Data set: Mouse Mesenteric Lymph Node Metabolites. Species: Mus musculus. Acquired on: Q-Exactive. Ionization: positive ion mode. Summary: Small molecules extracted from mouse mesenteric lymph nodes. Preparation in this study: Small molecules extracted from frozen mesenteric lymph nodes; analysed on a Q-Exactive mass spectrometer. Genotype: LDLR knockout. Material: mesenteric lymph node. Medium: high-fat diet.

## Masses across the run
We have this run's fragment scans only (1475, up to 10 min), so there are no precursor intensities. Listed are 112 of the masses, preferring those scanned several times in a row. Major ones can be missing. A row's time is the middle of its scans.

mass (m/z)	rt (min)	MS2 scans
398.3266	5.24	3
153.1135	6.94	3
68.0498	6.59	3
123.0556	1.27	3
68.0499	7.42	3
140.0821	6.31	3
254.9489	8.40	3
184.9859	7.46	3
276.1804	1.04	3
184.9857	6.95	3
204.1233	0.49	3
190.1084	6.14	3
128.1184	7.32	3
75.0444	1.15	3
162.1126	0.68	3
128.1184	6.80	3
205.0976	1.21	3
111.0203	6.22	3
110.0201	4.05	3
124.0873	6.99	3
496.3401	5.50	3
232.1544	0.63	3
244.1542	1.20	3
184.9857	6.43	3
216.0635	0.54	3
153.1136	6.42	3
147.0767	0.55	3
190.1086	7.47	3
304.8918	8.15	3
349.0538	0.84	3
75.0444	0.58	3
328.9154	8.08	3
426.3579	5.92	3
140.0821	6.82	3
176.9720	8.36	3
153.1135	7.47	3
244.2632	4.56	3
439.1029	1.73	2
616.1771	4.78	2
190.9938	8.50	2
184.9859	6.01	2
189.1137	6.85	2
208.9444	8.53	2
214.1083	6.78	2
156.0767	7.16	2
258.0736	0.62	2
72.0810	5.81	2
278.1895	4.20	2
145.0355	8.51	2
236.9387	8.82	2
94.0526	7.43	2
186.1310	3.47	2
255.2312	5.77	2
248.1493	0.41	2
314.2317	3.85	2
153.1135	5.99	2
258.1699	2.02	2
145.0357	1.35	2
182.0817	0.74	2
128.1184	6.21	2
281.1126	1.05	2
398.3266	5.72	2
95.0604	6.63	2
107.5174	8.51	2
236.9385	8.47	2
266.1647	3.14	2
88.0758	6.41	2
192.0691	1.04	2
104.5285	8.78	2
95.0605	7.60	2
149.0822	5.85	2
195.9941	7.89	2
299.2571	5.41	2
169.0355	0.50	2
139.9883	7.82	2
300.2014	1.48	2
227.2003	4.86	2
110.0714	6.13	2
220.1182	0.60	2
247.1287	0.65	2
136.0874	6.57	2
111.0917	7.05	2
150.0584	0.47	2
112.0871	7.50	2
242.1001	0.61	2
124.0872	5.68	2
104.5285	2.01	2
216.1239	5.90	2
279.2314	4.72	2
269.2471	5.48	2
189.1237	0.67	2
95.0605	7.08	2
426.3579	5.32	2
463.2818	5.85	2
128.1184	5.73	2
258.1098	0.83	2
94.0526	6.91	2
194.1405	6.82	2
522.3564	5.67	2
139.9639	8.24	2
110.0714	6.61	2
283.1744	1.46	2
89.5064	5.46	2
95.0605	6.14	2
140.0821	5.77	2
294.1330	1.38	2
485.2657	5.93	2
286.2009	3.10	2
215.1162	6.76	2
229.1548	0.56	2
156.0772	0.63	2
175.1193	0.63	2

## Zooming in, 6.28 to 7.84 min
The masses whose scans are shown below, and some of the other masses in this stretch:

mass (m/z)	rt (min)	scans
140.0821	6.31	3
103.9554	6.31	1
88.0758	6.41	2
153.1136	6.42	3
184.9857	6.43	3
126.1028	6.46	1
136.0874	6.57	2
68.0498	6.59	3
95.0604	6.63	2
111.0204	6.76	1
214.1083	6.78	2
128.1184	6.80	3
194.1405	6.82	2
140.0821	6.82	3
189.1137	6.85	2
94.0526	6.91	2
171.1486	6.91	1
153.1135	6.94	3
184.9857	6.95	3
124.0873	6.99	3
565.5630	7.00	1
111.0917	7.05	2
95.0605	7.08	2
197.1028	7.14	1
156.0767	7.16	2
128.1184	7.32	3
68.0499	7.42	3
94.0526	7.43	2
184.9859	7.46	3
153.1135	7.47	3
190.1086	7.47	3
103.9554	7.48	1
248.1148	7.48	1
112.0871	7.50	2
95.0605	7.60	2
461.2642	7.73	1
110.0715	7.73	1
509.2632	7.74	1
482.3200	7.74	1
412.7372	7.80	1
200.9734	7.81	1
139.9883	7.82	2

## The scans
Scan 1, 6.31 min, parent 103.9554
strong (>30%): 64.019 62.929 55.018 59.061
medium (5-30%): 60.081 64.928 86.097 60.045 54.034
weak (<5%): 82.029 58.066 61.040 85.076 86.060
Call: No formula scored well. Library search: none.

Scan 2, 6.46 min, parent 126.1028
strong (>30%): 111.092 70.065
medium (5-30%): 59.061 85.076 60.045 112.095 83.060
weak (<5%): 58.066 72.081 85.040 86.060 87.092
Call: Composition C6H12N3+; not identified further.

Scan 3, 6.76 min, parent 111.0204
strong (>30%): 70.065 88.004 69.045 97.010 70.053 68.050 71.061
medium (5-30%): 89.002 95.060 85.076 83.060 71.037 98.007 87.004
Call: No formula scored well. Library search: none.

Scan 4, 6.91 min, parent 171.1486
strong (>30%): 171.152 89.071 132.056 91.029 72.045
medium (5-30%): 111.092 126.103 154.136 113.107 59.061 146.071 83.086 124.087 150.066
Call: Fragments with one fitting formula: 113.107 C6H13N2+, 111.092 C6H11N2+, 89.071 C3H9N2O+, 83.086 C6H11+, 72.045 C3H6NO+, 59.061 C2H7N2+. No formula scored well. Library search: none.

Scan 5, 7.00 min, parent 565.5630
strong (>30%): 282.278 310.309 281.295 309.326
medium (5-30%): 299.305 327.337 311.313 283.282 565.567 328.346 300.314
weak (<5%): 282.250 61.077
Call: Likely N-[2-(hexadecanoylamino)ethyl]octadecanamide, CCCCCCCCCCCCCCCCCC(=O)NCCNC(=O)CCCCCCCCCCCCCCC or a close isomer (C36H72N2O2, [M+H]+). Confidence 0.73. Likely class: Fatty Acyls.
Peak assignments:
  m/z 565.567 C36H73N2O2+ precursor
  m/z 327.337 C20H43N2O+
  m/z 310.309 C20H40NO+
  m/z 309.326 C20H41N2+
  m/z 299.305 C18H39N2O+
  m/z 282.278 C18H36NO+
  m/z 281.295 C18H37N2+

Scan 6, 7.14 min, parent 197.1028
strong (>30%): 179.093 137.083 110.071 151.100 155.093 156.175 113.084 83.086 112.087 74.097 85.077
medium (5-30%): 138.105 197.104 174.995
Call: Best ion formula, uncertain: C8H13N4O2+. Confidence 0.72.
Peak assignments:
  m/z 197.104 C8H13N4O2+ precursor
  m/z 179.093 C8H11N4O+ (loss of H2O)
  m/z 155.093 C6H11N4O+ (loss of C2H2O)
  m/z 137.083 C6H9N4+ (loss of C2H4O2)
  m/z 112.087 C5H10N3+ (loss of C3H3NO2)
  m/z 110.071 C5H8N3+ (loss of C3H5NO2)
  m/z 85.077 C4H9N2+
  m/z 83.086 C6H11+

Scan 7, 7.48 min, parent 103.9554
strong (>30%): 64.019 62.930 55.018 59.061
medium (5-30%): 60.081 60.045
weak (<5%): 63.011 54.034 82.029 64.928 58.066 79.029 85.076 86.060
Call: No formula scored well. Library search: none.

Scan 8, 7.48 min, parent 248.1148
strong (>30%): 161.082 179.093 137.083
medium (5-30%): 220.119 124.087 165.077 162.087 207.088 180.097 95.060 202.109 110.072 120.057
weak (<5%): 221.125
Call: Best ion formula, uncertain: C11H14N5O2+. Confidence 0.61.
Peak assignments:
  m/z 220.119 C10H14N5O+ (loss of CO)
  m/z 207.088 C9H11N4O2+ (loss of C2H3N)
  m/z 202.109 C10H12N5+ (loss of CH2O2)
  m/z 179.093 C8H11N4O+ (loss of C3H3NO)
  m/z 165.077 C7H9N4O+ (loss of C4H5NO)
  m/z 161.082 C8H9N4+ (loss of C3H5NO2)
  m/z 137.083 C6H9N4+
  m/z 124.087 C6H10N3+
  m/z 95.060 C5H7N2+

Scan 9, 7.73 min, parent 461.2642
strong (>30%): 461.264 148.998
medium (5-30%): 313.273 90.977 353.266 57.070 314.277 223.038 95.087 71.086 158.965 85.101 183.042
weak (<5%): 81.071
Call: [M+Na]+ of C21H43O7P; a weak lead is CCCCCCCCCCCCCCCC(=O)OCC(O)COP(=O)(O)OCC or something close to it. Confidence 0.51. Likely class: Glycerophospholipids.
Peak assignments:
  m/z 461.264 C21H43NaO7P+ precursor
  m/z 353.266 C19H38NaO4+
  m/z 313.273 C19H37O3+
  m/z 148.998 C2H7NaO4P+
  m/z 95.087 C7H11+
  m/z 85.101 C6H13+
  m/z 81.071 C6H9+
  m/z 71.086 C5H11+
  m/z 57.070 C4H9+

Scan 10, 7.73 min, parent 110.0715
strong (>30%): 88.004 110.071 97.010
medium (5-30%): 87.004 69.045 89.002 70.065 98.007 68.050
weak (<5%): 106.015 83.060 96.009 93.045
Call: Composition C5H8N3+; not identified further. A better scan would help confirm this. Much of the strong signal is not assigned to this ion.

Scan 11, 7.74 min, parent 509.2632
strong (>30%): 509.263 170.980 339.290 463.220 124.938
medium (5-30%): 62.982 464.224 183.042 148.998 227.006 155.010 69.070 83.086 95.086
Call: Precursor loses C2H6O to 463.220. Fragments with one fitting formula: 95.086 C7H11+, 83.086 C6H11+, 69.070 C5H9+. No formula scored well. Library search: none.

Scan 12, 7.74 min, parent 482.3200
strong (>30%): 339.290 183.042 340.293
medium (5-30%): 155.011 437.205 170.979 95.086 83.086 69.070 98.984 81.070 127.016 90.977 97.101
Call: Best ion formula, uncertain: C23H49NO7P+. Confidence 0.66.
Chance of each structure for C23H45O7P [M+NH4]+:
  CCCCCCCCC=CCCCCCCCC(=O)OCC(O)COP(=O)(O)OCC, p=45%
  CCCCCCCCC=CCCCCCCCC(=O)OCC(O)COP(=O)(OC)OC, p=4%
  not listed, p=51%
Peak assignments:
  m/z 339.290 C21H39O3+
  m/z 183.042 C5H12O5P+
  m/z 155.011 C3H8O5P+
  m/z 127.016 C2H8O4P+
  m/z 98.984 H4O4P+
  m/z 97.101 C7H13+
  m/z 95.086 C7H11+
  m/z 83.086 C6H11+
  m/z 81.070 C6H9+
  m/z 69.070 C5H9+

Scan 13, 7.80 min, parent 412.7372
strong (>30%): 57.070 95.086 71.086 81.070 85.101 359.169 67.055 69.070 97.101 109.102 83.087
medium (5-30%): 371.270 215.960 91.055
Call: Fragments with one fitting formula: 109.102 C8H13+, 97.101 C7H13+, 95.086 C7H11+, 91.055 C7H7+, 85.101 C6H13+, 83.087 C6H11+, 81.070 C6H9+, 71.086 C5H11+, 69.070 C5H9+, 67.055 C5H7+, 57.070 C4H9+. Commonly read as 91.055 (benzyl or tropylium), though other structures fit. No formula scored well. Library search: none.

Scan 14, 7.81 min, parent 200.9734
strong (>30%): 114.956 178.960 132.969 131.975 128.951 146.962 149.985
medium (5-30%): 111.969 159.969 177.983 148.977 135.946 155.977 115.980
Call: Likely inorganic or metal-containing ion. Confidence 0.80.

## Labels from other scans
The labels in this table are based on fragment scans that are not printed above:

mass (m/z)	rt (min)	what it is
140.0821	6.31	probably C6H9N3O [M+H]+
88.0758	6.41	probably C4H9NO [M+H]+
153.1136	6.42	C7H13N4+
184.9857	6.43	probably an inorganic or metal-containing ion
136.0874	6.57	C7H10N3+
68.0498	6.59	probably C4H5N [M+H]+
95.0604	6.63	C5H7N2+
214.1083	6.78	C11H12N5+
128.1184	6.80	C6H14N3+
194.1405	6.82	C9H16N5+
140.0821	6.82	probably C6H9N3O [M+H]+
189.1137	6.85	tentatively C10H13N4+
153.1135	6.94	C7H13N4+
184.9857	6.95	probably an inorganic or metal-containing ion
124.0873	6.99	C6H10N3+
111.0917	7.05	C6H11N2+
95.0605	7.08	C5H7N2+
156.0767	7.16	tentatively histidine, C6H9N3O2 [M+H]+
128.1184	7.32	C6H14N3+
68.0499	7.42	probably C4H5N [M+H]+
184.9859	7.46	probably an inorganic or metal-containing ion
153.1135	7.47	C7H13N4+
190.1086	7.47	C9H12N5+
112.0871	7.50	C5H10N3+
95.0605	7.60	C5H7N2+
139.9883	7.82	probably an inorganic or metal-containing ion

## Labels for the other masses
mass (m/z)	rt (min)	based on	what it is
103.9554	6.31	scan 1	unassigned
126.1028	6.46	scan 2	probably C6H12N3+
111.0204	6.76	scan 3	unassigned
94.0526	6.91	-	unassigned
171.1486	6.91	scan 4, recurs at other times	unassigned (perhaps background, or a peak's tail)
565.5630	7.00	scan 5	likely N-[2-(hexadecanoylamino)ethyl]octadecanamide or an isomer, C36H72N2O2 [M+H]+, usually a lab contaminant
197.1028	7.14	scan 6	tentatively C8H13N4O2+
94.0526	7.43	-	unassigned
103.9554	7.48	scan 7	unassigned
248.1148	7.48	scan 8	tentatively C11H14N5O2+
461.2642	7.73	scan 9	tentatively CCCCCCCCCCCCCCCC(=O)OCC(O)COP(=O)(O)OCC or an isomer, C21H43O7P [M+Na]+
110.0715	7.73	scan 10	probably C5H8N3+ (the spectrum may be mixed)
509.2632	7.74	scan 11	unassigned
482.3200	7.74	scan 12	tentatively C23H49NO7P+
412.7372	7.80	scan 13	unassigned
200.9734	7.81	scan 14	probably an inorganic or metal-containing ion